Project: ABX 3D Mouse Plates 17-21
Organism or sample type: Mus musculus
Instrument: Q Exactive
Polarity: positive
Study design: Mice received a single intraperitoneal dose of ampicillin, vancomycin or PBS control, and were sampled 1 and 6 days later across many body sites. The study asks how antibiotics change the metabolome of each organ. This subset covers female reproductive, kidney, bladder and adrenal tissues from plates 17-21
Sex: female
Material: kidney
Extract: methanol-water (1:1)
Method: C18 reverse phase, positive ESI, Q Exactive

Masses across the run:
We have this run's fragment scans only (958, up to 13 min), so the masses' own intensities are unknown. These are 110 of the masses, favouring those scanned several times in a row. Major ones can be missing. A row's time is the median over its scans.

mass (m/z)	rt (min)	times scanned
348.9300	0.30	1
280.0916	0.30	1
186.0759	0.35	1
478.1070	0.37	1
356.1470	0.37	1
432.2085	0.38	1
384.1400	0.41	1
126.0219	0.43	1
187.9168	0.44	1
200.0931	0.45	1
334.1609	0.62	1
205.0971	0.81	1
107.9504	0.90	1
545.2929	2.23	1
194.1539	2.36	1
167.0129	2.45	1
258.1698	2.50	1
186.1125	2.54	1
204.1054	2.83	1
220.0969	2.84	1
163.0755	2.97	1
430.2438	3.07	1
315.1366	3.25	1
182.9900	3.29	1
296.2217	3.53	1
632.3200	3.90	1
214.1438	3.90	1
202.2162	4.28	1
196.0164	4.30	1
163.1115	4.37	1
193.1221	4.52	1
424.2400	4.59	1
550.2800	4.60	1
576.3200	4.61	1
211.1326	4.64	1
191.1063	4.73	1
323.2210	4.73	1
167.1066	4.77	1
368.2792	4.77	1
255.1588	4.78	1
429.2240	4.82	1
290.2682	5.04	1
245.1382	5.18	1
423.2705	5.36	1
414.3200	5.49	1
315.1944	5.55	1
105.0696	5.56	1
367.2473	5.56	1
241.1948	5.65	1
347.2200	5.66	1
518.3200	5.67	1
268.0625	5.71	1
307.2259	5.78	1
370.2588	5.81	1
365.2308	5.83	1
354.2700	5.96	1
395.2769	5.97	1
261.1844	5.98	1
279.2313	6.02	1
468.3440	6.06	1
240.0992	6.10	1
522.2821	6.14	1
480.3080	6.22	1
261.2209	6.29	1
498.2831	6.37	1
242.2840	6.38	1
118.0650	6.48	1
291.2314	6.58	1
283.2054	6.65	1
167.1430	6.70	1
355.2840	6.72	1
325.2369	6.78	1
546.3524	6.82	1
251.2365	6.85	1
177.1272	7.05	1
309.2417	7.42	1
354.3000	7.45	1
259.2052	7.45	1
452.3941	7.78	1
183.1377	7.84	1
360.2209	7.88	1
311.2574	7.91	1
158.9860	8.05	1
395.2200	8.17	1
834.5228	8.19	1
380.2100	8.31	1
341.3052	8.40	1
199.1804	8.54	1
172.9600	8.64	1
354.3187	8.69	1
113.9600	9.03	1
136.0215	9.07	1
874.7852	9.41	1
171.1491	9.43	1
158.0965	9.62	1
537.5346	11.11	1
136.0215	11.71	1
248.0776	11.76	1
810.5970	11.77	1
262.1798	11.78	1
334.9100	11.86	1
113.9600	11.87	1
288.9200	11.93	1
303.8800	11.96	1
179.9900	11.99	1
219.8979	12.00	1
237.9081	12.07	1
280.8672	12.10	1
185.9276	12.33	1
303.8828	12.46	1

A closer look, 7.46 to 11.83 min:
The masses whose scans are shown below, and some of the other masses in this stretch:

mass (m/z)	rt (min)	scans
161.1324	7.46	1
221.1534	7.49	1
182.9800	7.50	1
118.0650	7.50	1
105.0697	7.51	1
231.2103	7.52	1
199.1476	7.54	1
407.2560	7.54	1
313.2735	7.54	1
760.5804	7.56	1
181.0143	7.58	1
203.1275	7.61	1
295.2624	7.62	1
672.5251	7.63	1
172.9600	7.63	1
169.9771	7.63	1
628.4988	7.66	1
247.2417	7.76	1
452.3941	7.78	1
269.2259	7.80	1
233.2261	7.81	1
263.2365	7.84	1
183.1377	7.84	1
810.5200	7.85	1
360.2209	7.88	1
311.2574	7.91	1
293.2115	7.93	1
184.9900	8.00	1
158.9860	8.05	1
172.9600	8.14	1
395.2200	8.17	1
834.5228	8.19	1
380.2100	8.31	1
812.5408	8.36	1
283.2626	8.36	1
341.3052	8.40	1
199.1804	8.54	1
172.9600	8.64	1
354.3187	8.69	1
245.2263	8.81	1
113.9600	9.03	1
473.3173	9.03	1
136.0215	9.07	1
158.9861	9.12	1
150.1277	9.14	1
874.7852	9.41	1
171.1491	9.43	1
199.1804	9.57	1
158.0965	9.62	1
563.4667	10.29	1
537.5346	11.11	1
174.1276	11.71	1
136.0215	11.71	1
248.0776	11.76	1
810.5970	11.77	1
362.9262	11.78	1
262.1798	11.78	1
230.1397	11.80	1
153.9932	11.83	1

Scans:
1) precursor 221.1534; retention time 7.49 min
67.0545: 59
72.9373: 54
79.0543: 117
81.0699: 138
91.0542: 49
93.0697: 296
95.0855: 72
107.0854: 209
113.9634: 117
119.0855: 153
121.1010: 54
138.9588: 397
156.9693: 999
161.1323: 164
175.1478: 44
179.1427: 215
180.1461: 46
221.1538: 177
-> Composition C14H21O2+; not identified further. Some main peaks are unassigned, so the spectrum may be mixed.

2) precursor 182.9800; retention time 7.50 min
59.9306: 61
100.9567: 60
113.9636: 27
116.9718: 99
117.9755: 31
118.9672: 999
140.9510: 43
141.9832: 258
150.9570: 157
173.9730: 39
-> Likely inorganic or metal-containing ion. Estimated probability 0.80.

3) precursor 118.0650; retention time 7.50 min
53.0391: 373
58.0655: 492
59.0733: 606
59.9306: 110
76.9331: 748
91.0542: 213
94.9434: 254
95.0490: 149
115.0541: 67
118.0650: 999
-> Composition C8H8N+; not identified further.

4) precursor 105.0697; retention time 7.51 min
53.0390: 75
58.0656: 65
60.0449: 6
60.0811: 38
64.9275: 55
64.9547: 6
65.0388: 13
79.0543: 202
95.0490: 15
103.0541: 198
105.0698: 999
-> Composition C8H9+; not identified further.

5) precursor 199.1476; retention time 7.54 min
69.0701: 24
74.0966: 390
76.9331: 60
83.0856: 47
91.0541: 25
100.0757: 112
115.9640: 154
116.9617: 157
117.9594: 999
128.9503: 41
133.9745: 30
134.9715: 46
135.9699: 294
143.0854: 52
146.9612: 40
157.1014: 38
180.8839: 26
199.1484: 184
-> Tentative composition C15H19+. This spectrum alone may not be enough to confirm it. Some main peaks are unassigned, so the spectrum may be mixed.

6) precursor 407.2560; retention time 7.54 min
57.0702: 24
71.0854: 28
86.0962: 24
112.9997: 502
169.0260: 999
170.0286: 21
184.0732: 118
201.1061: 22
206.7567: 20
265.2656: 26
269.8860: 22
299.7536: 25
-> Likely formula C20H39O6P ([M+H]+, ion C20H40O6P+). Estimated probability 0.80.
Possible structures (probability):
  CCCCCCCCCCCCCCCC(=O)OCC1COP(=O)(OC)O1 as [M+H]+ (in silico) (0.16)
  CCCCCCCCCCCCCCCC(=O)OCC(O)COP(=O)(O)OC as [M+H-H2O]+ (0.09)
  not listed (0.75)
Peak formulas, by exact mass:
  169.0260 C4H10O5P+
  112.9997 CH6O4P+

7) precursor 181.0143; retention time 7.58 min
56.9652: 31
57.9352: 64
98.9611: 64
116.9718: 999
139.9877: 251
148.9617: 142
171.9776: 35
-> Likely inorganic or metal-containing ion. Estimated probability 0.80.

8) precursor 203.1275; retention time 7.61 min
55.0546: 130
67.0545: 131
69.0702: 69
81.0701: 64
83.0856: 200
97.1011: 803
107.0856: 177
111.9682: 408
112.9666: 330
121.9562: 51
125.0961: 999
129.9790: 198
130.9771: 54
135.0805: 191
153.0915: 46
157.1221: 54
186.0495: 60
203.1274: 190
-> Tentatively COC(=O)CCCCCCCC(=O)O (C10H18O4, [M+H]+). Estimated probability 0.57.
Possible structures for C10H18O4 [M+H]+ (probability):
  COC(=O)CCCCCCCC(=O)O (0.57)
  Sebacic acid, O=C(O)CCCCCCCCC(=O)O (0.16)
  not listed (0.27)
Peak formulas, by exact mass:
  203.1274 C10H19O4+ (precursor)
  157.1221 C9H17O2+ loss of CH2O2
  153.0915 C9H13O2+
  135.0805 C9H11O+
  125.0961 C8H13O+ loss of C2H6O3
  107.0856 C8H11+
  97.1011 C7H13+ loss of C3H6O4
  83.0856 C6H11+ loss of C4H8O4
  81.0701 C6H9+ loss of C4H10O4
  69.0702 C5H9+ loss of C5H10O4
  67.0545 C5H7+ loss of C5H12O4
  55.0546 C4H7+ loss of C6H12O4

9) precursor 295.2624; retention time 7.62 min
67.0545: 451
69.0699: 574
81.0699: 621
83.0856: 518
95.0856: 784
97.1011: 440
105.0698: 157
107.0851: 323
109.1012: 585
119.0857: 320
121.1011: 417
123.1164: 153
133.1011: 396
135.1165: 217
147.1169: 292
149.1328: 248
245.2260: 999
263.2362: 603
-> A weak lead: FA 18:1;O methyl ester, C19H36O3, [M+H-H2O]+. Estimated probability 0.64.
Peak formulas, by exact mass:
  263.2362 C18H31O+ loss of CH4O
  245.2260 C18H29+
  149.1328 C11H17+ loss of C8H18O2
  147.1169 C11H15+
  135.1165 C10H15+ loss of C9H20O2
  133.1011 C10H13+
  123.1164 C9H15+ loss of C10H20O2
  121.1011 C9H13+ loss of C10H22O2
  119.0857 C9H11+
  109.1012 C8H13+ loss of C11H22O2
  107.0851 C8H11+ loss of C11H24O2
  105.0698 C8H9+
  97.1011 C7H13+ loss of C12H22O2
  95.0856 C7H11+
  83.0856 C6H11+
  81.0699 C6H9+
  69.0699 C5H9+
  67.0545 C5H7+

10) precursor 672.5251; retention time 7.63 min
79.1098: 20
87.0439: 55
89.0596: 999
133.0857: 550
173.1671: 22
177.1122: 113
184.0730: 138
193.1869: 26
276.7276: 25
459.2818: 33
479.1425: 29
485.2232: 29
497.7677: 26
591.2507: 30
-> Likely formula C34H70O11 ([M+NH4]+, ion C34H74NO11+). Estimated probability 0.90.
Possible structures for C34H70O11 [M+NH4]+ (probability):
  CCCCCCCCCCCCCCOCCOCCOCCOCCOCCOCCOCCOCCOCCOCCO (0.28)
  CCCCCCCCCCCCC(C)OCCOCCOCCOCCOCCOCCOCCOCCOCCOCCO (in silico) (0.05)
  not listed (0.67)
Peak formulas, by exact mass:
  177.1122 C8H17O4+
  133.0857 C6H13O3+
  89.0596 C4H9O2+
  87.0439 C4H7O2+

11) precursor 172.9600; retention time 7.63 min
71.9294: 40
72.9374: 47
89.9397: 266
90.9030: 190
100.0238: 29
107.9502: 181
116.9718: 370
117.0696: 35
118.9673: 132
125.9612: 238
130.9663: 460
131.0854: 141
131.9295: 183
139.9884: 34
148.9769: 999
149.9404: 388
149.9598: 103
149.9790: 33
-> Likely inorganic or metal-containing ion. Estimated probability 0.80.

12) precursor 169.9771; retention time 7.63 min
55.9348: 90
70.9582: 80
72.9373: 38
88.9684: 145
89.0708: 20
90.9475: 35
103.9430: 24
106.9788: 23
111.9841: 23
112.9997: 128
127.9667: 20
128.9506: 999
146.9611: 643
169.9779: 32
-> Likely inorganic or metal-containing ion. Estimated probability 0.80.

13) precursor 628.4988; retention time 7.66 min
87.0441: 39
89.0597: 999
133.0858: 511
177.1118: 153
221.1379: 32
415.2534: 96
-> Tentatively CCCCCCCCCCCCCCOCCOCCOCCOCCOCCOCCOCCOCCOCCO or a related isomer (C32H66O10, [M+NH4]+). Estimated probability 0.66.
Peak formulas, by exact mass:
  415.2534 C18H39O10+
  177.1118 C8H17O4+
  133.0858 C6H13O3+
  89.0597 C4H9O2+

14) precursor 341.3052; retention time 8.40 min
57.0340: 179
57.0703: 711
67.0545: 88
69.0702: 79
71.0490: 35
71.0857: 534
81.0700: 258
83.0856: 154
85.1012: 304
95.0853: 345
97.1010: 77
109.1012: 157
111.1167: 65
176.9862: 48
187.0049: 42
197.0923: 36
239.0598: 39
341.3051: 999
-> Composition C21H41O3+; not identified further. Estimated probability 1.00.
Peak formulas, by exact mass:
  341.3051 C21H41O3+ (precursor)
  111.1167 C8H15+
  109.1012 C8H13+
  97.1010 C7H13+
  95.0853 C7H11+
  85.1012 C6H13+
  83.0856 C6H11+
  81.0700 C6H9+
  71.0857 C5H11+
  71.0490 C4H7O+
  69.0702 C5H9+
  67.0545 C5H7+
  57.0703 C4H9+
  57.0340 C3H5O+

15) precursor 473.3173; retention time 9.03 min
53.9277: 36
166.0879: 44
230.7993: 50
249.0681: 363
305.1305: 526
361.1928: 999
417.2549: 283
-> Likely formula C29H45O3P ([M+H]+, ion C29H46O3P+). Estimated probability 0.92.
Possible structures for C29H45O3P [M+H]+ (probability):
  CC(C)(C)c1ccc(OP(C)(=O)Oc2ccc(C(C)(C)C)cc2C(C)(C)C)c(C(C)(C)C)c1 (0.25)
  bis(2,4-ditert-butylphenyl) methyl phosphite, COP(Oc1ccc(C(C)(C)C)cc1C(C)(C)C)Oc1ccc(C(C)(C)C)cc1C(C)(C)C (0.14)
  Cc1cc(C(C)(C)C)c(OP(O)Oc2ccc(C(C)(C)C)cc2C(C)(C)C)c(C(C)(C)C)c1 (0.11)
  not listed (0.50)
Peak formulas, by exact mass:
  417.2549 C25H38O3P+ loss of C4H8
  361.1928 C21H30O3P+ loss of C8H16
  305.1305 C17H22O3P+ loss of C12H24
  249.0681 C13H14O3P+

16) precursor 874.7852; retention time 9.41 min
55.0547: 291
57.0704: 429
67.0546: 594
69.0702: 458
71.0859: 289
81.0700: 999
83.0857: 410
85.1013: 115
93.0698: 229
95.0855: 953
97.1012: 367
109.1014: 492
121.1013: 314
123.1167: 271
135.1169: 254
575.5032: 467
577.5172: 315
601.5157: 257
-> triacylglycerol; TG 52:3; C55H100O6; [M+NH4]+. Sum composition; the individual chains are not resolved.
Peak formulas, by exact mass:
  577.5172 C37H69O4+
  575.5032 C37H67O4+
  135.1169 C10H15+
  123.1167 C9H15+
  121.1013 C9H13+
  109.1014 C8H13+
  97.1012 C7H13+
  95.0855 C7H11+
  93.0698 C7H9+
  85.1013 C6H13+
  83.0857 C6H11+
  81.0700 C6H9+
  71.0859 C5H11+
  69.0702 C5H9+
  67.0546 C5H7+
  57.0704 C4H9+
  55.0547 C4H7+

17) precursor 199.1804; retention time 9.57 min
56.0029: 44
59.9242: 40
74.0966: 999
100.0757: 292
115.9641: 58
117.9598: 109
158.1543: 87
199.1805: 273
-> Likely formula C11H22N2O ([M+H]+, ion C11H23N2O+). Estimated probability 0.98. Likely class: Organic carbonic acids and derivatives.
Possible structures for C11H22N2O [M+H]+ (probability):
  3-cyclohexyl-1,1-diethylurea, CCN(CC)C(=O)NC1CCCCC1 (0.35)
  not listed (0.65)
Peak formulas, by exact mass:
  199.1805 C11H23N2O+ (precursor)
  158.1543 C9H20NO+ loss of C2H3N
  100.0757 C5H10NO+ loss of C6H13N
  74.0966 C4H12N+ loss of C7H11NO

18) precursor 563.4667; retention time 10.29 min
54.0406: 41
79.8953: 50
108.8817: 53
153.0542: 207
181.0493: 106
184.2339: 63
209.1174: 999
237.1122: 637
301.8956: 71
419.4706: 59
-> Likely formula C35H62O5 ([M+H]+, ion C35H63O5+). Estimated probability 0.94.
Peak formulas, by exact mass:
  237.1122 C13H17O4+
  209.1174 C12H17O3+
  181.0493 C9H9O4+
  153.0542 C8H9O3+

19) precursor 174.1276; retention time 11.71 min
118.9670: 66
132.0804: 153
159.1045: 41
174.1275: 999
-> Likely formula C12H15N ([M+H]+, ion C12H16N+). Estimated probability 0.90.
Possible structures (probability):
  3-methyl-4-propan-2-yl-1H-isoindole, CC1=NCc2cccc(C(C)C)c21 as [M+H]+ (0.04)
  6-(3-methylphenyl)-2,3,4,5-tetrahydropyridine, Cc1cccc(C2=NCCCC2)c1 as [M+H]+ (0.03)
  Pentedrone, CCCC(NC)C(=O)c1ccccc1 as [M+H-H2O]+ (0.03)
  not listed (0.90)
Peak formulas, by exact mass:
  174.1275 C12H16N+ (precursor)
  159.1045 C11H13N+•
  132.0804 C9H10N+ loss of C3H6

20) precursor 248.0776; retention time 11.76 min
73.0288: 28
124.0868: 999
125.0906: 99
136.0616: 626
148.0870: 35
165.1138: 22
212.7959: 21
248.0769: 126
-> Formula only (level 4): C10H9N5O3, [M+H]+.
Peak formulas, by exact mass:
  248.0769 C10H10N5O3+ (precursor)
  136.0616 C5H6N5+ loss of C5H4O3

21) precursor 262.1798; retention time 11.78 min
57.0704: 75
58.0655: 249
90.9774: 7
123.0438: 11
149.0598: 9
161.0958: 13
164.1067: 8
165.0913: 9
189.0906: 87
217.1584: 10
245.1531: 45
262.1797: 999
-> Composition C16H24NO2+; not identified further. Estimated probability 1.00.
Peak formulas, by exact mass:
  262.1797 C16H24NO2+ (precursor)
  245.1531 C16H21O2+ loss of NH3
  217.1584 C15H21O+ loss of CH3NO
  189.0906 C12H13O2+ loss of C4H11N
  161.0958 C11H13O+ loss of C5H11NO
  123.0438 C7H7O2+ loss of C9H17N
  58.0655 C3H8N+
  57.0704 C4H9+

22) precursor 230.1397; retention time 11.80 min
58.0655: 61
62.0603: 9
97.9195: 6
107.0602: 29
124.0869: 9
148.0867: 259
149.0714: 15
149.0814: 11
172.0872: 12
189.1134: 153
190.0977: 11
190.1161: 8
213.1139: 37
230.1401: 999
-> Composition C12H16N5+; not identified further. Estimated probability 1.00.
Peak formulas, by exact mass:
  230.1401 C12H16N5+ (precursor)
  213.1139 C12H13N4+ loss of NH3
  189.1134 C10H13N4+ loss of C2H3N
  172.0872 C10H10N3+ loss of C2H6N2
  149.0814 C7H9N4+ loss of C5H7N
  148.0867 C8H10N3+ loss of C4H6N2
  107.0602 C6H7N2+ loss of C6H9N3
  58.0655 C3H8N+ loss of C9H8N4

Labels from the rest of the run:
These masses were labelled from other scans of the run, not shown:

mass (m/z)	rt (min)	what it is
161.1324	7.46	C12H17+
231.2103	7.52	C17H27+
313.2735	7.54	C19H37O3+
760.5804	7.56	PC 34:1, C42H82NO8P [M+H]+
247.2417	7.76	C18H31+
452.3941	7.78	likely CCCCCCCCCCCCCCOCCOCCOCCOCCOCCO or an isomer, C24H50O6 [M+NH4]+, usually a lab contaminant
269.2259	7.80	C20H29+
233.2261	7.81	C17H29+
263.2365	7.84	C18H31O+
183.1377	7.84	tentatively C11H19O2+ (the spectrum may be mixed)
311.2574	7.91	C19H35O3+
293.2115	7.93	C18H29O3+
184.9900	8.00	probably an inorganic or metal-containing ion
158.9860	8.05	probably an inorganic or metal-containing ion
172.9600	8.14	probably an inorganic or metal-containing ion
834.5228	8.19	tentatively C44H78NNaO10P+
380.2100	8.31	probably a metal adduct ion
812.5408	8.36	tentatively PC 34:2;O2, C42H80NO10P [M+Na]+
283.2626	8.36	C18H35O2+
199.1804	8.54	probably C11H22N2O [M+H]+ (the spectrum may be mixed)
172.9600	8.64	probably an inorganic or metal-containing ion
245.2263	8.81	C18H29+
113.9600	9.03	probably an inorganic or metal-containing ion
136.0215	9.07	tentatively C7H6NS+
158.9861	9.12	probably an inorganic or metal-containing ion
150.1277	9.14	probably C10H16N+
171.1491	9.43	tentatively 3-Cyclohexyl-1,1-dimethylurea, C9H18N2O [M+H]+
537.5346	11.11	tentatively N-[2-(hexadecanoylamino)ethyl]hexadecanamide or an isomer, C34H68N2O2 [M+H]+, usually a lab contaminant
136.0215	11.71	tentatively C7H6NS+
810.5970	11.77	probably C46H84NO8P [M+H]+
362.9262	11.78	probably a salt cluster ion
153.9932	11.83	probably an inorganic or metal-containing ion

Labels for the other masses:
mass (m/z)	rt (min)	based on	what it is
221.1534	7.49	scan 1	probably C14H21O2+ (the spectrum may be mixed)
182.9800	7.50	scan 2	probably an inorganic or metal-containing ion
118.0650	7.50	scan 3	probably C8H8N+
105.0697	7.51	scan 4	probably C8H9+
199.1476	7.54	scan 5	tentatively C15H19+ (the spectrum may be mixed)
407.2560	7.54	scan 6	probably C20H39O6P [M+H]+
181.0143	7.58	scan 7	probably an inorganic or metal-containing ion
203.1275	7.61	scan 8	tentatively COC(=O)CCCCCCCC(=O)O, C10H18O4 [M+H]+
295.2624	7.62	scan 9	tentatively FA 18:1;O methyl ester, C19H36O3 [M+H-H2O]+
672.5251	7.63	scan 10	probably C34H70O11 [M+NH4]+, in a PEG-type series, so probably a contaminant
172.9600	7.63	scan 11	probably an inorganic or metal-containing ion
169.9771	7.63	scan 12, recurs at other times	probably an inorganic or metal-containing ion (perhaps background, or a peak's tail)
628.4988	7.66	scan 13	tentatively CCCCCCCCCCCCCCOCCOCCOCCOCCOCCOCCOCCOCCOCCO or an isomer, C32H66O10 [M+NH4]+, usually a lab contaminant
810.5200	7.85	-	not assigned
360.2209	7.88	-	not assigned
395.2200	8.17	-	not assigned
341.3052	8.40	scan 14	C21H41O3+
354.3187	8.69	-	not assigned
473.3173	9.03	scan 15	probably C29H45O3P [M+H]+
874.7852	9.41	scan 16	TG 52:3, C55H100O6 [M+NH4]+
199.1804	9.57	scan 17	probably C11H22N2O [M+H]+
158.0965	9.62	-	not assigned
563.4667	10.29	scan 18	probably C35H62O5 [M+H]+
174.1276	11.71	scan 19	probably C12H15N [M+H]+
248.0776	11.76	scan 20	probably C10H9N5O3 [M+H]+
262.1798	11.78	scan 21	C16H24NO2+
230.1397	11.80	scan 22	C12H16N5+